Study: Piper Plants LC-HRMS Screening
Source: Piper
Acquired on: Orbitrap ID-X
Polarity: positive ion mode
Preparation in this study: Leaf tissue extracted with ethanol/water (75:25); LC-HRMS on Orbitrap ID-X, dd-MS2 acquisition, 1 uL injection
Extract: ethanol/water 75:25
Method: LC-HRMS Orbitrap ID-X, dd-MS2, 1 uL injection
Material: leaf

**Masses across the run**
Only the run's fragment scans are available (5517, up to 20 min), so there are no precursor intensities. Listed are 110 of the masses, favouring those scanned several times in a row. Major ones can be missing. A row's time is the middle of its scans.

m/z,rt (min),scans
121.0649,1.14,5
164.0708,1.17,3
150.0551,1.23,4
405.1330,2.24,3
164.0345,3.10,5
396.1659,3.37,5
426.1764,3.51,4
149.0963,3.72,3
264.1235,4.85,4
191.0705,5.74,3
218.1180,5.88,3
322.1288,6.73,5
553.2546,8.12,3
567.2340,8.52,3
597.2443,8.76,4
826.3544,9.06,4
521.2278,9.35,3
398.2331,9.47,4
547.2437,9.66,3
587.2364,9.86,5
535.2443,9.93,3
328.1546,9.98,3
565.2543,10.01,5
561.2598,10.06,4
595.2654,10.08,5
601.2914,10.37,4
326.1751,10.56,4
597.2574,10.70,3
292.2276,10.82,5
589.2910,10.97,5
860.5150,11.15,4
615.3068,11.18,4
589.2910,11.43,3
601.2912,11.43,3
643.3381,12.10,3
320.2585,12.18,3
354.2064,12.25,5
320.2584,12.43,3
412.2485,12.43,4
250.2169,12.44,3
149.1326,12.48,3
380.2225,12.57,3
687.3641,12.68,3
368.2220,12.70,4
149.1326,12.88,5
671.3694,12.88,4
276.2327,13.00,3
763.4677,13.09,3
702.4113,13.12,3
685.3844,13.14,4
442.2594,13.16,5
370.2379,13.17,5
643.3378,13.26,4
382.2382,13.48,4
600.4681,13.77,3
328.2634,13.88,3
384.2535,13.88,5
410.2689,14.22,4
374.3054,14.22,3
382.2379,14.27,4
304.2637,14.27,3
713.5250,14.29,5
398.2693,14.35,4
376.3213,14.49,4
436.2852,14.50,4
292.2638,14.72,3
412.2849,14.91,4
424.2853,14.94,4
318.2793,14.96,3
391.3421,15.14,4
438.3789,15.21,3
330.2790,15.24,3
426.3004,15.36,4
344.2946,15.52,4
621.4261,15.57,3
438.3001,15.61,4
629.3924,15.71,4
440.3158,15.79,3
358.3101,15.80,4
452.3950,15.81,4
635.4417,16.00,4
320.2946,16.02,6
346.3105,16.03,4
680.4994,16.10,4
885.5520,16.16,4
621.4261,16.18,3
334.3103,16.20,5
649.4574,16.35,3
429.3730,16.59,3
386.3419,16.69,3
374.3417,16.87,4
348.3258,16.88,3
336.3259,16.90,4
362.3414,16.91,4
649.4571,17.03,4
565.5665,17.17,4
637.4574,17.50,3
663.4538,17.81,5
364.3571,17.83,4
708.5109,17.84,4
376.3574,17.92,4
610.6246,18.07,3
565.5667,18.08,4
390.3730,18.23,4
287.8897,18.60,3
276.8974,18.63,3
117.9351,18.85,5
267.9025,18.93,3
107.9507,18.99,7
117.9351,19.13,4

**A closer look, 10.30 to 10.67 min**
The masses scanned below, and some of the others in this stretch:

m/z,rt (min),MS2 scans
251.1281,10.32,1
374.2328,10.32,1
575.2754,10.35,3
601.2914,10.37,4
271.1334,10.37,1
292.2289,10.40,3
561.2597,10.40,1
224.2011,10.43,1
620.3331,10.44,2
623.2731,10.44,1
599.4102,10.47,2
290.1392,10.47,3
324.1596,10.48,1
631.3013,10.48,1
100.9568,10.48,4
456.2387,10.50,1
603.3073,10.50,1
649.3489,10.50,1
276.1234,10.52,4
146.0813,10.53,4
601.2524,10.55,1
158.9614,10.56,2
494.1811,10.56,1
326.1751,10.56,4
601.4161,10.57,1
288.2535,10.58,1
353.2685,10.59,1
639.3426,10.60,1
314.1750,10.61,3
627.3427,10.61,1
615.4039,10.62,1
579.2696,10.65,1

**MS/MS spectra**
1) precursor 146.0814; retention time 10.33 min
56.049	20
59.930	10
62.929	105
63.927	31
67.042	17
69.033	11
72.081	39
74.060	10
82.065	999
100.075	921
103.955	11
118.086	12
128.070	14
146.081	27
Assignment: Likely formula C6H11NO3 ([M+H]+, ion C6H12NO3+). Estimated probability 0.99.
Candidates for C6H11NO3 [M+H]+, with the chance of each:
0.37 CN1CC(O)CC1C(=O)O
0.07 O=C(O)C1CCC(O)CN1
0.04 (4-hydroxy-1-methylpyrrolidin-2-yl) formate, CN1CC(O)CC1OC=O
0.52 none of these
Assigned peaks:
146.081 = C6H12NO3+ precursor
100.075 = C5H10NO+ (loss of CH2O2)
82.065 = C5H8N+ (loss of CH2O2 + H2O)

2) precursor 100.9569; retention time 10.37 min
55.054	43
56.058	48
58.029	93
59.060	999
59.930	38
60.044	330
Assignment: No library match. Formula: undetermined.

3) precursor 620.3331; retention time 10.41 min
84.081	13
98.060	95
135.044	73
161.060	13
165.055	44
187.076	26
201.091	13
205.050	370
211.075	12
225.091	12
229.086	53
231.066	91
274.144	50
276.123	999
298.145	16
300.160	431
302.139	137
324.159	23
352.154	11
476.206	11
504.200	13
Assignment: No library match. Candidate ion formulas, none certain: C35H46N3O7+ 0.13. Small ions: 98.060 C5H8NO+.

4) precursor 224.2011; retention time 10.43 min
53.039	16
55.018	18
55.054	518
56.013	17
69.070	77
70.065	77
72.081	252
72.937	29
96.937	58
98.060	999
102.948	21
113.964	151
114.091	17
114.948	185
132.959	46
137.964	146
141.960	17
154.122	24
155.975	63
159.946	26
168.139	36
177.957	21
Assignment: A weak lead: FA 10:1 amide of pyrrolidine, C14H25NO, [M+H]+. Estimated probability 0.59.
Assigned peaks:
98.060 = C5H8NO+ (loss of C9H18)
72.081 = C4H10N+ (loss of C10H16O)
70.065 = C4H8N+ (loss of C10H18O)
69.070 = C5H9+ (loss of C9H17NO)
55.054 = C4H7+ (loss of C10H19NO)

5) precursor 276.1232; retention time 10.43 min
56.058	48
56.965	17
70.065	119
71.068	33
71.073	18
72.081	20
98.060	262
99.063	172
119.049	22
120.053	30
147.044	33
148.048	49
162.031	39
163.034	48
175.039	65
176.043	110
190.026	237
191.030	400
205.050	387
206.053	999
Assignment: Composition C15H18NO4+; not identified further. Much of the strong signal is not assigned to this ion.

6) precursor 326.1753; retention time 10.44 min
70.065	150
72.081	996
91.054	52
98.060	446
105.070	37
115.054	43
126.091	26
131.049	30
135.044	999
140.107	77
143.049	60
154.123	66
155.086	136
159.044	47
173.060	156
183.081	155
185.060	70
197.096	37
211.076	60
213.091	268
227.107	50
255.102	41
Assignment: Composition C20H24NO3+; not identified further. Estimated probability 1.00. Likely class: Benzodioxoles.
Assigned peaks:
255.102 = C16H15O3+ (loss of C4H9N)
227.107 = C15H15O2+ (loss of C5H9NO)
213.091 = C14H13O2+ (loss of C6H11NO)
211.076 = C14H11O2+ (loss of C6H13NO)
185.060 = C12H9O2+ (loss of C8H15NO)
183.081 = C13H11O+ (loss of C7H13NO2)
173.060 = C11H9O2+ (loss of C9H15NO)
159.044 = C10H7O2+ (loss of C10H17NO)
155.086 = C12H11+ (loss of C8H13NO3)
154.123 = C9H16NO+ (loss of C11H8O2)
143.049 = C10H7O+ (loss of C10H17NO2)
140.107 = C8H14NO+ (loss of C12H10O2)
135.044 = C8H7O2+ (loss of C12H17NO)
115.054 = C9H7+
98.060 = C5H8NO+
91.054 = C7H7+
72.081 = C4H10N+
70.065 = C4H8N+

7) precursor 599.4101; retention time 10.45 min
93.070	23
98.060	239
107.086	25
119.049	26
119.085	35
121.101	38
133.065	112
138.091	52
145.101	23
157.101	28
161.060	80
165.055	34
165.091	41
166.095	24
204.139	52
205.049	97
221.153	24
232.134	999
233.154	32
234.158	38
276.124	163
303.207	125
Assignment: Tentative composition C40H55O4+. A better scan would help confirm this. Much of the strong signal is not assigned to this ion.

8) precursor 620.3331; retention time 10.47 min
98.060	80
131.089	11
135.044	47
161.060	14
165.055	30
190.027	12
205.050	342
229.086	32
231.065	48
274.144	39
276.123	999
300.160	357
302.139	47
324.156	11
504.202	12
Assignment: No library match. Candidate ion formulas, none certain: C35H46N3O7+ 0.23. Small ions: 98.060 C5H8NO+.

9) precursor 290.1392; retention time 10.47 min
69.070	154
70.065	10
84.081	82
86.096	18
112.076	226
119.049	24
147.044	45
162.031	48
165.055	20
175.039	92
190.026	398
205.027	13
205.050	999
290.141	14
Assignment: [M+H]+ of C16H19NO4; a weak lead is COc1cc2c(cc1C=CC(=O)N1CCCCC1)OCO2 or something close to it. Estimated probability 0.52.
Candidates for C16H19NO4 [M+H]+, with the chance of each:
0.40 COc1cc2c(cc1C=CC(=O)N1CCCCC1)OCO2
0.04 COc1cc(C=CC(=O)N2CCCCC2)cc2c1OCO2
0.56 none of these
Assigned peaks:
290.141 = C16H20NO4+ precursor
205.050 = C11H9O4+ (loss of C5H11N)
190.026 = C10H6O4+•
175.039 = C10H7O3+ (loss of C6H13NO)
147.044 = C9H7O2+ (loss of C7H13NO2)
112.076 = C6H10NO+ (loss of C10H10O3)
84.081 = C5H10N+
69.070 = C5H9+

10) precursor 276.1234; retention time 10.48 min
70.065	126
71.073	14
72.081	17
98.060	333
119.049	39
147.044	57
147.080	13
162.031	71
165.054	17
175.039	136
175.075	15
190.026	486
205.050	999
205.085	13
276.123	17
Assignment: Composition C15H18NO4+; not identified further. Estimated probability 1.00.
Assigned peaks:
276.123 = C15H18NO4+ precursor
205.050 = C11H9O4+ (loss of C4H9N)
190.026 = C10H6O4+•
175.039 = C10H7O3+ (loss of C5H11NO)
147.044 = C9H7O2+ (loss of C6H11NO2)
98.060 = C5H8NO+ (loss of C10H10O3)
70.065 = C4H8N+

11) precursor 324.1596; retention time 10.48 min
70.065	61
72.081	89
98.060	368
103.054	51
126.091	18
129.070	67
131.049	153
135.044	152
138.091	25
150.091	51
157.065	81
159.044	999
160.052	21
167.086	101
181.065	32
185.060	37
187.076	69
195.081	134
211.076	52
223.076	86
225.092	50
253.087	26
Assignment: Composition C20H22NO3+; not identified further. Estimated probability 0.98.
Assigned peaks:
225.092 = C15H13O2+ (loss of C5H9NO)
223.076 = C15H11O2+ (loss of C5H11NO)
211.076 = C14H11O2+ (loss of C6H11NO)
195.081 = C14H11O+ (loss of C6H11NO2)
187.076 = C12H11O2+ (loss of C8H11NO)
167.086 = C13H11+ (loss of C7H11NO3)
159.044 = C10H7O2+ (loss of C10H15NO)
157.065 = C11H9O+ (loss of C9H13NO2)
150.091 = C9H12NO+ (loss of C11H10O2)
135.044 = C8H7O2+ (loss of C12H15NO)
131.049 = C9H7O+ (loss of C11H15NO2)
129.070 = C10H9+ (loss of C10H13NO3)
103.054 = C8H7+
98.060 = C5H8NO+
72.081 = C4H10N+
70.065 = C4H8N+

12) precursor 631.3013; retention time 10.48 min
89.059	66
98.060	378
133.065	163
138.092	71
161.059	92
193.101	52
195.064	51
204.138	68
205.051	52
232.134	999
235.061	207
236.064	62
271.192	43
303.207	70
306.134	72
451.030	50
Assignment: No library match. Candidate ion formulas, none certain: C36H43N2O8+ 0.12. Small ions: 138.092 C8H12NO+, 98.060 C5H8NO+, 89.059 C4H9O2+.

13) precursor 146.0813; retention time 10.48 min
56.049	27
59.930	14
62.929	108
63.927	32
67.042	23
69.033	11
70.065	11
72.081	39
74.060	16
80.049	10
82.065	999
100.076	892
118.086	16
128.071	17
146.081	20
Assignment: Likely formula C6H11NO3 ([M+H]+, ion C6H12NO3+). Estimated probability 0.99.
Candidates for C6H11NO3 [M+H]+, with the chance of each:
0.37 CN1CC(O)CC1C(=O)O
0.07 O=C(O)C1CCC(O)CN1
0.04 (4-hydroxy-1-methylpyrrolidin-2-yl) formate, CN1CC(O)CC1OC=O
0.52 none of these
Assigned peaks:
146.081 = C6H12NO3+ precursor
100.076 = C5H10NO+ (loss of CH2O2)
82.065 = C5H8N+ (loss of CH2O2 + H2O)

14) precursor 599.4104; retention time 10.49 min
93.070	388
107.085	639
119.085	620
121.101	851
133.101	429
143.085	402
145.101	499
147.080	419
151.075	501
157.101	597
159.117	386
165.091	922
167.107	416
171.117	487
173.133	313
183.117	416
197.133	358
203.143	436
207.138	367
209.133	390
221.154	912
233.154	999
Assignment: Composition C40H55O4+; not identified further. Estimated probability 0.99.
Assigned peaks:
233.154 = C15H21O2+
221.154 = C14H21O2+
209.133 = C16H17+
207.138 = C13H19O2+
203.143 = C14H19O+
197.133 = C15H17+
183.117 = C14H15+
173.133 = C13H17+
171.117 = C13H15+
167.107 = C10H15O2+
165.091 = C10H13O2+
159.117 = C12H15+
157.101 = C12H13+
151.075 = C9H11O2+
147.080 = C10H11O+
145.101 = C11H13+
143.085 = C11H11+
133.101 = C10H13+
121.101 = C9H13+
119.085 = C9H11+
107.085 = C8H11+
93.070 = C7H9+

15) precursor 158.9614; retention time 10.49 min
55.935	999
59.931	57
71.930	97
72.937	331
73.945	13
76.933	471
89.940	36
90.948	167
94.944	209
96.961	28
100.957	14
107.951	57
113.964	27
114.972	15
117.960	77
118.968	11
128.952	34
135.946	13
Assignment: Reads as salt cluster ion. Estimated probability 0.80.

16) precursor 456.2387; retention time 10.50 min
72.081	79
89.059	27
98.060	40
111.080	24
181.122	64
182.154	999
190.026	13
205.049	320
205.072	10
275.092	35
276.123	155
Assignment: Tentative composition C26H34NO6+. This ion alone may not settle the call. Estimated probability 0.67.
Assigned peaks:
276.123 = C15H18NO4+ (loss of C11H16O2)
205.049 = C11H9O4+
182.154 = C11H20NO+
181.122 = C11H17O2+
72.081 = C4H10N+

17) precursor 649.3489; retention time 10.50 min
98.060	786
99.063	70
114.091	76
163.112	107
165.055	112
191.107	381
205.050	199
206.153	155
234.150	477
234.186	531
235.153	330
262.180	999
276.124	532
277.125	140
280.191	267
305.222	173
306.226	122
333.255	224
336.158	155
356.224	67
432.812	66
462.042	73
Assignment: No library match. Formula: undetermined. Small ions: 114.091 C6H12NO+, 98.060 C5H8NO+.

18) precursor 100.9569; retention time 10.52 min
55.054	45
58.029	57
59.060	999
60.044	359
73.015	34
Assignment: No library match. Formula: undetermined.

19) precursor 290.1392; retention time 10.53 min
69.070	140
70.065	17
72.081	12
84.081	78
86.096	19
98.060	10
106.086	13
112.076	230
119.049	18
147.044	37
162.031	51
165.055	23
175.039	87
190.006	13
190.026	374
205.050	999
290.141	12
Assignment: [M+H]+ of C16H19NO4; a weak lead is COc1cc2c(cc1C=CC(=O)N1CCCCC1)OCO2 or something close to it. Estimated probability 0.52.
Candidates for C16H19NO4 [M+H]+, with the chance of each:
0.40 COc1cc2c(cc1C=CC(=O)N1CCCCC1)OCO2
0.04 COc1cc(C=CC(=O)N2CCCCC2)cc2c1OCO2
0.56 none of these
Assigned peaks:
290.141 = C16H20NO4+ precursor
205.050 = C11H9O4+ (loss of C5H11N)
190.026 = C10H6O4+•
175.039 = C10H7O3+ (loss of C6H13NO)
112.076 = C6H10NO+ (loss of C10H10O3)
84.081 = C5H10N+
69.070 = C5H9+

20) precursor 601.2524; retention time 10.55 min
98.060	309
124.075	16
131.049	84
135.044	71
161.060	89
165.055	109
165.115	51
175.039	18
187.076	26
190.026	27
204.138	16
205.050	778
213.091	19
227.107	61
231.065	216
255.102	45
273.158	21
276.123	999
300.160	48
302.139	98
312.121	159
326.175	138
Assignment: [2M+Na]+ of C16H19NO4; best candidate, uncertain: COc1cc2c(cc1C=CC(=O)N1CCCCC1)OCO2. This ion alone may not settle the call. Estimated probability 0.64.
Assigned peaks:
326.175 = C20H24NO3+
312.121 = C16H19NNaO4+
302.139 = C17H20NO4+
300.160 = C18H22NO3+
276.123 = C15H18NO4+
255.102 = C16H15O3+
231.065 = C13H11O4+
227.107 = C15H15O2+
205.050 = C11H9O4+
165.055 = C9H9O3+
161.060 = C10H9O2+
135.044 = C8H7O2+
131.049 = C9H7O+
98.060 = C5H8NO+

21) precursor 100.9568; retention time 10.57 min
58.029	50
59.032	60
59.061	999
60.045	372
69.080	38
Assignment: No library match. Formula: undetermined.

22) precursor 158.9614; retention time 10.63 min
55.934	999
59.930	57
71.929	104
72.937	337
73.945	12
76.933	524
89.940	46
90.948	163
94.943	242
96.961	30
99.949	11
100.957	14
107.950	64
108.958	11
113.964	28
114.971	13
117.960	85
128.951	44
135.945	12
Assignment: Reads as salt cluster ion. Estimated probability 0.80.

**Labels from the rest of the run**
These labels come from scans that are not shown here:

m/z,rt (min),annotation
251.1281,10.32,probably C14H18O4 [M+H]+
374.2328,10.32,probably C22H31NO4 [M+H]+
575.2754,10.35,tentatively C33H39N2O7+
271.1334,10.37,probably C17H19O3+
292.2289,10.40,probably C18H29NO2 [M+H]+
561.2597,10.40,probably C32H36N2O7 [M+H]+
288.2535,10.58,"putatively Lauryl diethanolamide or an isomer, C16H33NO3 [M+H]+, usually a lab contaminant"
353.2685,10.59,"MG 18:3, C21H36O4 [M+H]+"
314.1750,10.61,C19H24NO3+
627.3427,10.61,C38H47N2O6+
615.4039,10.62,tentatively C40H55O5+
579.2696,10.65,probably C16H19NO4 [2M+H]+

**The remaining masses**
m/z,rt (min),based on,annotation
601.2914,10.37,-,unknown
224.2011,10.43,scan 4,"tentatively FA 10:1 amide of pyrrolidine, C14H25NO [M+H]+"
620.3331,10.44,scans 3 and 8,unknown
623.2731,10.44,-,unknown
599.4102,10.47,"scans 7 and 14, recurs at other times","tentatively C40H55O4+ (the spectrum may be mixed) (perhaps background, or a peak's tail)"
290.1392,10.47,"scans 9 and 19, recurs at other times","tentatively COc1cc2c(cc1C=CC(=O)N1CCCCC1)OCO2 or an isomer, C16H19NO4 [M+H]+ (perhaps background, or a peak's tail)"
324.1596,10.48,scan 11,C20H22NO3+
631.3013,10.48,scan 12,unknown
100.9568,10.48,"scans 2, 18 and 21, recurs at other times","unknown (perhaps background, or a peak's tail)"
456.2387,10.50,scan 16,tentatively C26H34NO6+
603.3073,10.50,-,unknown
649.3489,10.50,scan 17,unknown
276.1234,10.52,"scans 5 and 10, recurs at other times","probably C15H18NO4+ (the spectrum may be mixed) (perhaps background, or a peak's tail)"
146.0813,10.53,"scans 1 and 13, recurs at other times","probably C6H11NO3 [M+H]+ (perhaps background, or a peak's tail)"
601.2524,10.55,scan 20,"tentatively COc1cc2c(cc1C=CC(=O)N1CCCCC1)OCO2, C16H19NO4 [2M+Na]+"
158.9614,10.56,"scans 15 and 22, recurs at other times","probably a salt cluster ion (perhaps background, or a peak's tail)"
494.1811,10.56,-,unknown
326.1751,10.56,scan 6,C20H24NO3+
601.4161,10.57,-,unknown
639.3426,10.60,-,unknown